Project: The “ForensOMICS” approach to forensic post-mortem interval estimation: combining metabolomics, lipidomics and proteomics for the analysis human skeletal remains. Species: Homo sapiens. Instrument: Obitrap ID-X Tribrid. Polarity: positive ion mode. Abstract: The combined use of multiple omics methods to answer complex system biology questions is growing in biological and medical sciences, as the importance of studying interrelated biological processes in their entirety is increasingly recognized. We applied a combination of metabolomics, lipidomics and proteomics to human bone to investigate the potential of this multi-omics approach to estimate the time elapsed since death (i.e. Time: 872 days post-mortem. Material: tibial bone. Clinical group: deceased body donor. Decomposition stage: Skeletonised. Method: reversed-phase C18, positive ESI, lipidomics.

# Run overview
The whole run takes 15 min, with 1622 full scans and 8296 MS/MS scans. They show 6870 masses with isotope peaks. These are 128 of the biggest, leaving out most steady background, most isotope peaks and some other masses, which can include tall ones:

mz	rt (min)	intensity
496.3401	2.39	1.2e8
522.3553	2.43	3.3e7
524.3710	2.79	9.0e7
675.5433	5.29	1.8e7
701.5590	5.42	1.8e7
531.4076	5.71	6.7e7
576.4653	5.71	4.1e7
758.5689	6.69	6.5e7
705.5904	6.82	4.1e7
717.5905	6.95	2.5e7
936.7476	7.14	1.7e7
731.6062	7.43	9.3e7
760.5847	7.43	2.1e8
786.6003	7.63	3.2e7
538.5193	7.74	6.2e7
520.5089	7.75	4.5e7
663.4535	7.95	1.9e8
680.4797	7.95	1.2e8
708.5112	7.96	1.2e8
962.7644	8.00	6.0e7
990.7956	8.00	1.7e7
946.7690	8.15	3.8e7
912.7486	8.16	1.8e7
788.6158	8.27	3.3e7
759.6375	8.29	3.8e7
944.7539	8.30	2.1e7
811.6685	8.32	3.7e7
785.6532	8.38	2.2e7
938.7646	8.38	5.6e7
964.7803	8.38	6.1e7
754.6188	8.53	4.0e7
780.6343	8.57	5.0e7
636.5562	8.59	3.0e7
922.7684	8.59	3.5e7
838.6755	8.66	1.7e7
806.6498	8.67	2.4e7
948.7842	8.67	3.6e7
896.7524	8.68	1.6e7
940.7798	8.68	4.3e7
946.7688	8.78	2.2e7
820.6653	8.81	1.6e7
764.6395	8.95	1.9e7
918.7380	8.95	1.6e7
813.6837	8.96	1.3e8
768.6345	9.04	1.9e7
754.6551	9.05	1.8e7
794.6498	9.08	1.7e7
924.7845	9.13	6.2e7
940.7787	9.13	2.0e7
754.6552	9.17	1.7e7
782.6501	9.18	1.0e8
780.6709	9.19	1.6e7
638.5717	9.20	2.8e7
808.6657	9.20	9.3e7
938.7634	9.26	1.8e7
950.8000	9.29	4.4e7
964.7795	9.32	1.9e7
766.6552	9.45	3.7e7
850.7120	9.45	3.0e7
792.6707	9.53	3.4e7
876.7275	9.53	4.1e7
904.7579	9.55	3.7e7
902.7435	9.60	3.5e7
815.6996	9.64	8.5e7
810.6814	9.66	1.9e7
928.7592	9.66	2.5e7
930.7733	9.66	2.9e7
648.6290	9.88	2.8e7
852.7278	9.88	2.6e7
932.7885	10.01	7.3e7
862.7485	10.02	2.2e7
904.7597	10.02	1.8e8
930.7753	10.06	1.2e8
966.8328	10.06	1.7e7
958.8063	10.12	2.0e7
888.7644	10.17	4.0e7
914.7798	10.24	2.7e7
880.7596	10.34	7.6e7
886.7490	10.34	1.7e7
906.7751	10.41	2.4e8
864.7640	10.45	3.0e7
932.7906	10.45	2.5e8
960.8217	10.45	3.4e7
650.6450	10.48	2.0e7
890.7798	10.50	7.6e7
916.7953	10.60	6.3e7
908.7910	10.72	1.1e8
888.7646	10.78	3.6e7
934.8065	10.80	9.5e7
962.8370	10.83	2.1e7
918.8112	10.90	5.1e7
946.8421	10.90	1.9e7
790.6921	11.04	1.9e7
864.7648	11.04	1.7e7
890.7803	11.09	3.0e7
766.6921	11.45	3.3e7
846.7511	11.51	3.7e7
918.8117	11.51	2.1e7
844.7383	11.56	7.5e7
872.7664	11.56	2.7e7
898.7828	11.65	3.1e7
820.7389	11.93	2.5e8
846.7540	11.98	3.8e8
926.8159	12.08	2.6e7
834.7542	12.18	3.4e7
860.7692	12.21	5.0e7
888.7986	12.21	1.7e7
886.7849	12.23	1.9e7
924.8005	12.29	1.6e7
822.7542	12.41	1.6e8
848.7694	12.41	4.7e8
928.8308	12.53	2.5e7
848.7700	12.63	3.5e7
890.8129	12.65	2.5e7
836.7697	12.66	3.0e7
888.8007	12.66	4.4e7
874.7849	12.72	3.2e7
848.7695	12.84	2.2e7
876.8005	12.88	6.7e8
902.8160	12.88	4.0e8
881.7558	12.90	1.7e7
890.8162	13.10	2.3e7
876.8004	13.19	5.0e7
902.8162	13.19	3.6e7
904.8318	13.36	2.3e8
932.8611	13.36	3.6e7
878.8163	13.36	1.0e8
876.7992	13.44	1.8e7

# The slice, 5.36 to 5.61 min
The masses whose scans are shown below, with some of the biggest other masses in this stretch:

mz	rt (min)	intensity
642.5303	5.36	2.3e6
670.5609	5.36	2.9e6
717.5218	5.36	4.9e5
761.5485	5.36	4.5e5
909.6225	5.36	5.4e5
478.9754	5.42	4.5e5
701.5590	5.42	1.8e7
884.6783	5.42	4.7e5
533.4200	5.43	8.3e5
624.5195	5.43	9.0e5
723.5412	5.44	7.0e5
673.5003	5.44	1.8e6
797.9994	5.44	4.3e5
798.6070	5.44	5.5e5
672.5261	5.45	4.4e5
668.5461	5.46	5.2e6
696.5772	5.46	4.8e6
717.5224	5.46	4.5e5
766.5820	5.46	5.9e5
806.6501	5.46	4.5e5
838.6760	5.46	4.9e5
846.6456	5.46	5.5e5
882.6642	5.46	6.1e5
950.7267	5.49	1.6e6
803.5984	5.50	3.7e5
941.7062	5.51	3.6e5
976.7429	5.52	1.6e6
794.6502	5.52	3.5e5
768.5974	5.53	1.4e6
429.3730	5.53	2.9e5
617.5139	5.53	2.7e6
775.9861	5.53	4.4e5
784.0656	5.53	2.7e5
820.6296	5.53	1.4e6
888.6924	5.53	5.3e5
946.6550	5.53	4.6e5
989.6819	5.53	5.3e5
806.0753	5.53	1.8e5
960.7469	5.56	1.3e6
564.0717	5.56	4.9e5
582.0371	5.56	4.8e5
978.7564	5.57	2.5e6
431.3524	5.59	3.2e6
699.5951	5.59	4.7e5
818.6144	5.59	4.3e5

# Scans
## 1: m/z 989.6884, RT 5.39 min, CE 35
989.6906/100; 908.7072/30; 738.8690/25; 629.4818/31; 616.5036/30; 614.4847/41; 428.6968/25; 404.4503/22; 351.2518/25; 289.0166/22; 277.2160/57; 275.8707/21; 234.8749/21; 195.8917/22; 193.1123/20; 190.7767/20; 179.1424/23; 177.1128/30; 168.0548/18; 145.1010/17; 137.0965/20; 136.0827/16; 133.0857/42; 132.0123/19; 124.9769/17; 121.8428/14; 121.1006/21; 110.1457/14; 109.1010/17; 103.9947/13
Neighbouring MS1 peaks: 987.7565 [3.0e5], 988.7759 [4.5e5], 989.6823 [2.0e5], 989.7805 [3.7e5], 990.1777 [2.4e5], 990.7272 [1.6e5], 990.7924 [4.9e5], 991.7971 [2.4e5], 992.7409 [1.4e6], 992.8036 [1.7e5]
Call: By mass alone: 168.0548 C10H6N3+, 145.1010 C11H13+, 137.0965 C9H13O+, 109.1010 C8H13+. The spectrum may be mixed.

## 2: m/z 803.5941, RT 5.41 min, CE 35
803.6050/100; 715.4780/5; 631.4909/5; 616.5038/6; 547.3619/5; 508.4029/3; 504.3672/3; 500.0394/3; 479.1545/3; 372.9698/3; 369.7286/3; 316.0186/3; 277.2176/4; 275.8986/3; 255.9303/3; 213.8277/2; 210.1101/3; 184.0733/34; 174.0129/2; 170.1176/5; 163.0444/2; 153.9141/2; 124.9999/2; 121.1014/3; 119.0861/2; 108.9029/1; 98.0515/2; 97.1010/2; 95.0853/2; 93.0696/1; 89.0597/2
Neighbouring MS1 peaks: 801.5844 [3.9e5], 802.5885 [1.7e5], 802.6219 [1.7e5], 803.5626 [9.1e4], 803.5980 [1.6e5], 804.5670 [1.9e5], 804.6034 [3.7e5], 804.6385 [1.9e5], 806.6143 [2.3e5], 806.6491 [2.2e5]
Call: By mass alone: 170.1176 C9H16NO2+, 97.1010 C7H13+, 95.0853 C7H11+, 89.0597 C4H9O2+.

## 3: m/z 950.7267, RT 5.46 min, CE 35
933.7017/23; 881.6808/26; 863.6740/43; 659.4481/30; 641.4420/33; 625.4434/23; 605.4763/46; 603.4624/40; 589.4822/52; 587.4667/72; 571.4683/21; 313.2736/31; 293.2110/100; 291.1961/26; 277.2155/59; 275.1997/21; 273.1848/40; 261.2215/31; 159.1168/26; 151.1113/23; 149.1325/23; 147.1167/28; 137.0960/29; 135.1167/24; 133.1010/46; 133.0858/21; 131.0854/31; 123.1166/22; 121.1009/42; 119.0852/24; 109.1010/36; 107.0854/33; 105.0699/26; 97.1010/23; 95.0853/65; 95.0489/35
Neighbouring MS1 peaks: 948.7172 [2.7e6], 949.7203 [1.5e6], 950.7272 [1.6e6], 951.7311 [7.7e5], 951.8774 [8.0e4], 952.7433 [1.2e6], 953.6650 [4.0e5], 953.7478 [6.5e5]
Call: Neutral losses: NH3 to 933.7017. By mass alone: 159.1168 C12H15+, 151.1113 C10H15O+, 149.1325 C11H17+, 147.1167 C11H15+, 137.0960 C9H13O+, 131.0854 C10H11+, 123.1166 C9H15+, 119.0852 C9H11+, 109.1010 C8H13+, 107.0854 C8H11+, 105.0699 C8H9+, 97.1010 C7H13+, 95.0853 C7H11+, 95.0489 C6H7O+.

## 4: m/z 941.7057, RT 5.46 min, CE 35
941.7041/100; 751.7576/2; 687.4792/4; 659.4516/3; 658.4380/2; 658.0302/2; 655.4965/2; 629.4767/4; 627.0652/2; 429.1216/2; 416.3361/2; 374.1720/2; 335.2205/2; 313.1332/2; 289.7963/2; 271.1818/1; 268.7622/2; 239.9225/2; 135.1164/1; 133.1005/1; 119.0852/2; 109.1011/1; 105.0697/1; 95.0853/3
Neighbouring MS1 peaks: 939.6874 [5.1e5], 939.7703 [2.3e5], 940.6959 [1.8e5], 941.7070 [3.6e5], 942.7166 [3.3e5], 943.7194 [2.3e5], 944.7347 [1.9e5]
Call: Best ion formula, uncertain: C55H98NaO10+. The call may need more than this one scan.
Peak assignments:
- m/z 95.0853 C7H11+
- m/z 105.0697 C8H9+
- m/z 109.1011 C8H13+
- m/z 119.0852 C9H11+
- m/z 335.2205 C20H31O4+
- m/z 374.1720 C21H26O6+•
- m/z 658.4380 C37H63NaO8+•
- m/z 659.4516 C39H63O8+
- m/z 941.7041 C55H98NaO10+ (precursor)

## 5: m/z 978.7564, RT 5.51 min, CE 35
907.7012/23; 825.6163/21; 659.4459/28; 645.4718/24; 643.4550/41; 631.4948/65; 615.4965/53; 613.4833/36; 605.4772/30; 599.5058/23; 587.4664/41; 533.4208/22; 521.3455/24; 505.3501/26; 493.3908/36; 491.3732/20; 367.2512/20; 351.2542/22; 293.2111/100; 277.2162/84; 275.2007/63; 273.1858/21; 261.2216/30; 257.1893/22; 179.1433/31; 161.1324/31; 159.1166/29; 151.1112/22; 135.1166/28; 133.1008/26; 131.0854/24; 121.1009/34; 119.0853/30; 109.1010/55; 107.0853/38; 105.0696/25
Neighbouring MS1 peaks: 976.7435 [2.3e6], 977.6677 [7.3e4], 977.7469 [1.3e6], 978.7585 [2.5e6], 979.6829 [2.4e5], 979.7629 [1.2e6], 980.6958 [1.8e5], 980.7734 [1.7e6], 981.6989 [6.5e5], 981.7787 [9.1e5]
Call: By mass alone: 161.1324 C12H17+, 159.1166 C12H15+, 131.0854 C10H11+, 119.0853 C9H11+, 109.1010 C8H13+, 107.0853 C8H11+, 105.0696 C8H9+.

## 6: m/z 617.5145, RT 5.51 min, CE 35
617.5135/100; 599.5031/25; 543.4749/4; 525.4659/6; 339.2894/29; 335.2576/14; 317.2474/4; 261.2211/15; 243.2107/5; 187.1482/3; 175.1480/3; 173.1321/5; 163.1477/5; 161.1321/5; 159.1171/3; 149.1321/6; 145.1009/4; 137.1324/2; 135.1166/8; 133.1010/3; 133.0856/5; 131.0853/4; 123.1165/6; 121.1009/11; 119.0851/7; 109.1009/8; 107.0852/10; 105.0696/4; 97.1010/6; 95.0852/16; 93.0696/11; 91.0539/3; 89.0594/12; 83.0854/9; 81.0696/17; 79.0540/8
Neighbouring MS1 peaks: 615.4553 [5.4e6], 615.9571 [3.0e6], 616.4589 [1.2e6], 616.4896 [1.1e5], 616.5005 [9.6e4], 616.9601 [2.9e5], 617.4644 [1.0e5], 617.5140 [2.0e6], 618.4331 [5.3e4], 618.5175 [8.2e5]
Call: Best ion formula, uncertain: C39H69O5+.
Peak assignments:
- m/z 79.0540 C6H7+
- m/z 81.0696 C6H9+
- m/z 83.0854 C6H11+
- m/z 91.0539 C7H7+
- m/z 93.0696 C7H9+
- m/z 95.0852 C7H11+
- m/z 97.1010 C7H13+
- m/z 105.0696 C8H9+
- m/z 107.0852 C8H11+
- m/z 109.1009 C8H13+
- m/z 119.0851 C9H11+
- m/z 123.1165 C9H15+
- m/z 131.0853 C10H11+
- m/z 137.1324 C10H17+
- m/z 145.1009 C11H13+
- m/z 149.1321 C11H17+
- m/z 159.1171 C12H15+
- m/z 161.1321 C12H17+
- m/z 163.1477 C12H19+
- m/z 173.1321 C13H17+
- m/z 175.1480 C13H19+
- m/z 187.1482 C14H19+
- m/z 243.2107 C18H27+
- m/z 261.2211 C18H29O+
- m/z 317.2474 C21H33O2+
- m/z 335.2576 C21H35O3+
- m/z 339.2894 C21H39O3+
- m/z 525.4659 C36H61O2+ loss of C3H8O3
- m/z 543.4749 C36H63O3+ loss of C3H6O2
- m/z 599.5031 C39H67O4+ loss of H2O
- m/z 617.5135 C39H69O5+ (precursor)

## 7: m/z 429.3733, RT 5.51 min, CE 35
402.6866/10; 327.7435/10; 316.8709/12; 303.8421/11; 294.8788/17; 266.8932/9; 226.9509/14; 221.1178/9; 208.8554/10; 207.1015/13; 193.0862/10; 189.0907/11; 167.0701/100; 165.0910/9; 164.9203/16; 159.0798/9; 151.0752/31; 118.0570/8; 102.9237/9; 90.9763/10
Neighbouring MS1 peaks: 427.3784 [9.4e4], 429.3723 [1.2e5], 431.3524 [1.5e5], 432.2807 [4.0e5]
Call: Composition C29H49O2+; not identified further. A better scan would help confirm this. Much of the strong signal is not assigned to this ion.

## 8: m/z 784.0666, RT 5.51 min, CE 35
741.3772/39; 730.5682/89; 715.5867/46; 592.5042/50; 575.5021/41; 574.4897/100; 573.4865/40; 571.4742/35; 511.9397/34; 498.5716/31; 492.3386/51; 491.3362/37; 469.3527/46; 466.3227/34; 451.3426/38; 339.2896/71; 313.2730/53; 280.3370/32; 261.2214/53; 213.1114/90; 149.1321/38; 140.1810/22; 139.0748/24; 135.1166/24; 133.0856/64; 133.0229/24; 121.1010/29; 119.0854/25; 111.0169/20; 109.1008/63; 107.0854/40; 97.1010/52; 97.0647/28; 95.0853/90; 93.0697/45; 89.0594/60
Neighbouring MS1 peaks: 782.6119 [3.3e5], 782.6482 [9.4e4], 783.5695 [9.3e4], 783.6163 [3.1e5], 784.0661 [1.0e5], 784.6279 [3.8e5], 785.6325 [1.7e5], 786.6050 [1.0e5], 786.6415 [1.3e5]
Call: By mass alone: 149.1321 C11H17+, 119.0854 C9H11+, 109.1008 C8H13+, 107.0854 C8H11+, 97.1010 C7H13+, 97.0647 C6H9O+, 95.0853 C7H11+, 93.0697 C7H9+, 89.0594 C4H9O2+. The spectrum may be mixed.

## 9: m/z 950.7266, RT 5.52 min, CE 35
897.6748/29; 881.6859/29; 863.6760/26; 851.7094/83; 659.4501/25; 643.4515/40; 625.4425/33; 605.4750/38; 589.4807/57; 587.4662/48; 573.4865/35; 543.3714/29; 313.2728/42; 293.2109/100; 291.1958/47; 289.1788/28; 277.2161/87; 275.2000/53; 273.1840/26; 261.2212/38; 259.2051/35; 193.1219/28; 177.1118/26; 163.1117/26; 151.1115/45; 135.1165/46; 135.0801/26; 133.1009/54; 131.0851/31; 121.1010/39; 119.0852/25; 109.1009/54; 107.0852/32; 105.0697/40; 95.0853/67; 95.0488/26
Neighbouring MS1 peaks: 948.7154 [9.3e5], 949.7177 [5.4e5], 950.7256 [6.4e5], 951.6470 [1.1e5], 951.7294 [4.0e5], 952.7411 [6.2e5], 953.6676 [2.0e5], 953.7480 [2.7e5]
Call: By mass alone: 163.1117 C11H15O+, 151.1115 C10H15O+, 135.0801 C9H11O+, 131.0851 C10H11+, 119.0852 C9H11+, 109.1009 C8H13+, 107.0852 C8H11+, 105.0697 C8H9+, 95.0853 C7H11+, 95.0488 C6H7O+.

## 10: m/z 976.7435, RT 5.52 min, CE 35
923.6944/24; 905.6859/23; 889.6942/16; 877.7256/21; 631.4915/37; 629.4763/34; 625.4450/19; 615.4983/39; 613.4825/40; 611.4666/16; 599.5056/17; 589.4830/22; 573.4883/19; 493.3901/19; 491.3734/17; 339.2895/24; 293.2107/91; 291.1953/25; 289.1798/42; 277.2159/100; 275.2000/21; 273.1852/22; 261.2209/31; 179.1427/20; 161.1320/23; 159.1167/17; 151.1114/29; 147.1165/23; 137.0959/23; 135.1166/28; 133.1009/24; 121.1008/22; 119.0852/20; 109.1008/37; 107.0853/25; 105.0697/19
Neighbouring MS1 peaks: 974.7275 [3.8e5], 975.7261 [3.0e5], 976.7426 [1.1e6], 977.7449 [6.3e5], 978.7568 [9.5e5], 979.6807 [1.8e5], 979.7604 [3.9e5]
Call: By mass alone: 161.1320 C12H17+, 159.1167 C12H15+, 151.1114 C10H15O+, 147.1165 C11H15+, 137.0959 C9H13O+, 119.0852 C9H11+, 109.1008 C8H13+, 107.0853 C8H11+, 105.0697 C8H9+.

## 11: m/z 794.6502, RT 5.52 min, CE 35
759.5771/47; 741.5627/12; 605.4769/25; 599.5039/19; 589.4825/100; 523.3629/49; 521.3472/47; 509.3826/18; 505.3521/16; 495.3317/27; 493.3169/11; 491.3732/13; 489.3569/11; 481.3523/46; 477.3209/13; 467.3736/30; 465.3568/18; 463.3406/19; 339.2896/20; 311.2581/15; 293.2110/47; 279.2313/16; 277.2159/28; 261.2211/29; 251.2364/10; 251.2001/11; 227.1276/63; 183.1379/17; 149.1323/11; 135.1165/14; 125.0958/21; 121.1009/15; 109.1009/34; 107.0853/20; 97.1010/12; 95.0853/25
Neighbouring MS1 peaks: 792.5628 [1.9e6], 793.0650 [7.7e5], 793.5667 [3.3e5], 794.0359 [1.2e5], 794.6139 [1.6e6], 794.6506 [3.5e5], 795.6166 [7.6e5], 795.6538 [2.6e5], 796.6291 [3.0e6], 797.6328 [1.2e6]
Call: Best ion formula, uncertain: C47H88NO8+. The spectrum may be mixed.
Peak assignments:
- m/z 95.0853 C7H11+
- m/z 97.1010 C7H13+
- m/z 107.0853 C8H11+
- m/z 109.1009 C8H13+
- m/z 125.0958 C8H13O+
- m/z 149.1323 C11H17+
- m/z 183.1379 C11H19O2+
- m/z 227.1276 C12H19O4+
- m/z 251.2001 C16H27O2+
- m/z 251.2364 C17H31O+
- m/z 261.2211 C18H29O+
- m/z 277.2159 C18H29O2+
- m/z 279.2313 C18H31O2+
- m/z 293.2110 C18H29O3+
- m/z 311.2581 C19H35O3+
- m/z 339.2896 C21H39O3+
- m/z 463.3406 C28H47O5+
- m/z 465.3568 C28H49O5+
- m/z 467.3736 C28H51O5+
- m/z 481.3523 C28H49O6+
- m/z 491.3732 C30H51O5+
- m/z 495.3317 C28H47O7+
- m/z 509.3826 C30H53O6+
- m/z 523.3629 C30H51O7+
- m/z 589.4825 C37H65O5+
- m/z 605.4769 C37H65O6+

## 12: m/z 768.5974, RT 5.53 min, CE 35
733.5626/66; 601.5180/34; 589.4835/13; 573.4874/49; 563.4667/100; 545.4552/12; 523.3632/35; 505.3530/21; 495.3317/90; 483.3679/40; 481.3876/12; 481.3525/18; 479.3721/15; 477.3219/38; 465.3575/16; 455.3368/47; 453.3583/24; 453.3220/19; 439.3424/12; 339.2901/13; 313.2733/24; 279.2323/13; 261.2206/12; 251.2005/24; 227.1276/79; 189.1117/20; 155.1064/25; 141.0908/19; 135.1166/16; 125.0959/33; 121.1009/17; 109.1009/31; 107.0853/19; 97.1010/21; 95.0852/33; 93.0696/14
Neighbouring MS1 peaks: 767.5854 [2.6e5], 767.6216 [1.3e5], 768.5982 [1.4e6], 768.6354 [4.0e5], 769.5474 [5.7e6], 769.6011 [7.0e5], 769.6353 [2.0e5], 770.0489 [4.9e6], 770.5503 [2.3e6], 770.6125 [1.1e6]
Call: By mass alone: 155.1064 C9H15O2+, 141.0908 C8H13O2+, 125.0959 C8H13O+, 109.1009 C8H13+, 107.0853 C8H11+, 97.1010 C7H13+, 95.0852 C7H11+, 93.0696 C7H9+.

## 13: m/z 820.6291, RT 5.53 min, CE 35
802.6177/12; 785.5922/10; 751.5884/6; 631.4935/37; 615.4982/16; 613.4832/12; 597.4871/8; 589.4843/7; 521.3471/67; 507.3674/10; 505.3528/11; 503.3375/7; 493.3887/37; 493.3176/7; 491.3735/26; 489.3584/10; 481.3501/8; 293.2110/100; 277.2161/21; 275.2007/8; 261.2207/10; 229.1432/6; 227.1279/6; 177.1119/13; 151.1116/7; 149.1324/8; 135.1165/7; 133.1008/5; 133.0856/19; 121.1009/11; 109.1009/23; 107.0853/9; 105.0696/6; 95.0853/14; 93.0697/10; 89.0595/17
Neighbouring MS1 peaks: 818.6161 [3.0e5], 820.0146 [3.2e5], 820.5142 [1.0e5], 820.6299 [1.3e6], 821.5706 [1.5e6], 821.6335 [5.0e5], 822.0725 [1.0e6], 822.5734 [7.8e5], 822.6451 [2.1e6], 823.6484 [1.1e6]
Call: Neutral losses: H2O to 802.6177, H2O + NH3 to 785.5922. By mass alone: 151.1116 C10H15O+, 149.1324 C11H17+, 109.1009 C8H13+, 107.0853 C8H11+, 105.0696 C8H9+, 95.0853 C7H11+, 93.0697 C7H9+, 89.0595 C4H9O2+.

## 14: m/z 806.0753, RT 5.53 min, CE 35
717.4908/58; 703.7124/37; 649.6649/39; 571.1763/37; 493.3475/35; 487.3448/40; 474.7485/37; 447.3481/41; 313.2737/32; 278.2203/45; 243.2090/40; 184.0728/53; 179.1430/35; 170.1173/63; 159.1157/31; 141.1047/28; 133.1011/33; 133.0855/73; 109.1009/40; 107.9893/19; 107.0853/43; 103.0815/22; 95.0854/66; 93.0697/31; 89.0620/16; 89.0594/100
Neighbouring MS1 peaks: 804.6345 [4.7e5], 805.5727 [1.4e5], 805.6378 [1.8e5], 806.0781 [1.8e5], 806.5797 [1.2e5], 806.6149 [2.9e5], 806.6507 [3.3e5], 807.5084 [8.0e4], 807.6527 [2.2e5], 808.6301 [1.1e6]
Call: By mass alone: 170.1173 C9H16NO2+, 109.1009 C8H13+, 107.0853 C8H11+, 95.0854 C7H11+, 93.0697 C7H9+, 89.0594 C4H9O2+. The spectrum may be mixed.

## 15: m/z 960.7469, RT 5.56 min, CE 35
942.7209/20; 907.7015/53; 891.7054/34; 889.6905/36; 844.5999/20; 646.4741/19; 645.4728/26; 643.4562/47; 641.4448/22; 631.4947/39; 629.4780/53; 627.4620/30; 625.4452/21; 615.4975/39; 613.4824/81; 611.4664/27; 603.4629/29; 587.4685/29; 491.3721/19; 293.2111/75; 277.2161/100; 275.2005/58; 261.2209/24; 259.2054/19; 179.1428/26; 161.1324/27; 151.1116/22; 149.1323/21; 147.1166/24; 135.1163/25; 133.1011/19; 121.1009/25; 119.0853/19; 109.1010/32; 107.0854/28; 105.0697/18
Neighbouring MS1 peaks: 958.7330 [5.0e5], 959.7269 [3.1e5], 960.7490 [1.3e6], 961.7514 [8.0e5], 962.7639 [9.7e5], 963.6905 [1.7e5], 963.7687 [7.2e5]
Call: By mass alone: 161.1324 C12H17+, 151.1116 C10H15O+, 149.1323 C11H17+, 147.1166 C11H15+, 119.0853 C9H11+, 109.1010 C8H13+, 107.0854 C8H11+, 105.0697 C8H9+.

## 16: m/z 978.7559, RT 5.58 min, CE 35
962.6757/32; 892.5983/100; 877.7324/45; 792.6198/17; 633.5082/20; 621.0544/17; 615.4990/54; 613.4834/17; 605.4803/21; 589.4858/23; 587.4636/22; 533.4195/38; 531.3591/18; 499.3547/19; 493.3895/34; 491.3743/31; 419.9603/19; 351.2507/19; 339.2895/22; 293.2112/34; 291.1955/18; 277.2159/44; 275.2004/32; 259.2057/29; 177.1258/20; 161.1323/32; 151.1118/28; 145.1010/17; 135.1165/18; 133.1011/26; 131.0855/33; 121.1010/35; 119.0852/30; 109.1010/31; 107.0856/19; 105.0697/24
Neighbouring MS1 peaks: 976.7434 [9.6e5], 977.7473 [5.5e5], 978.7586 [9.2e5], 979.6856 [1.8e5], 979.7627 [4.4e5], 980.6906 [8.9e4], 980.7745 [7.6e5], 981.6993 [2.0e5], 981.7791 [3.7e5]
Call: By mass alone: 161.1323 C12H17+, 151.1118 C10H15O+, 145.1010 C11H13+, 131.0855 C10H11+, 119.0852 C9H11+, 109.1010 C8H13+, 107.0856 C8H11+, 105.0697 C8H9+.

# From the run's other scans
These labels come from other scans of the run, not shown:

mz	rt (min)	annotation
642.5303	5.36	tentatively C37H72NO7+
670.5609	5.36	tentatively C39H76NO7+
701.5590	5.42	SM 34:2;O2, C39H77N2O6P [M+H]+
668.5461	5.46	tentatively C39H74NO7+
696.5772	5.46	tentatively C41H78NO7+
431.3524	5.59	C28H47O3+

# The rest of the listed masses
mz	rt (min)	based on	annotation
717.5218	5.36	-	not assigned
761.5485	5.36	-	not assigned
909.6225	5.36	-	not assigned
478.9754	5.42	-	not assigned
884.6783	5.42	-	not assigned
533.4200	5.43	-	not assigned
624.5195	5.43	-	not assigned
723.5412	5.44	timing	probably [M+Na]+ of the molecule that gives 701.5590 (SM 34:2;O2)
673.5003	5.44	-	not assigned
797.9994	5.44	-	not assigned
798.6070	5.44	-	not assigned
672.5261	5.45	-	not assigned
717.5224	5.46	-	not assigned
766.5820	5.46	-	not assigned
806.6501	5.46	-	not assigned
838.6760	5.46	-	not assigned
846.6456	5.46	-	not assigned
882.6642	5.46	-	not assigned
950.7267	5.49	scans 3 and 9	not assigned
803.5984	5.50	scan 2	not assigned
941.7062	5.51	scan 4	tentatively C55H98NaO10+
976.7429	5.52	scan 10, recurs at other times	not assigned (perhaps background, or a peak's tail)
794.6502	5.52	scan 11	tentatively C47H88NO8+ (the spectrum may be mixed)
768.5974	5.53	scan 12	not assigned
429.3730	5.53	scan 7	probably C29H49O2+ (the spectrum may be mixed)
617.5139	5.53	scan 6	tentatively C39H69O5+
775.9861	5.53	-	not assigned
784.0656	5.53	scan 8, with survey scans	probably an isotope peak of 783.5689
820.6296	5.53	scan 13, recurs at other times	not assigned (perhaps background, or a peak's tail)
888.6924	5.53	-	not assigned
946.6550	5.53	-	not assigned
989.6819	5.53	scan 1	not assigned
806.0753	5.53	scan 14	not assigned
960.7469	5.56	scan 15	not assigned
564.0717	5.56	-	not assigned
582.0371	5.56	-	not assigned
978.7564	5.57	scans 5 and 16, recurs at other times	not assigned (perhaps background, or a peak's tail)
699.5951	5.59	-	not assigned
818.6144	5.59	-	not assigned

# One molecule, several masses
- At 5.42 min, 2 masses probably come from one molecule, SM 34:2;O2 (C39H77N2O6P): 701.5590 [M+H]+ and 723.5412 [M+Na]+.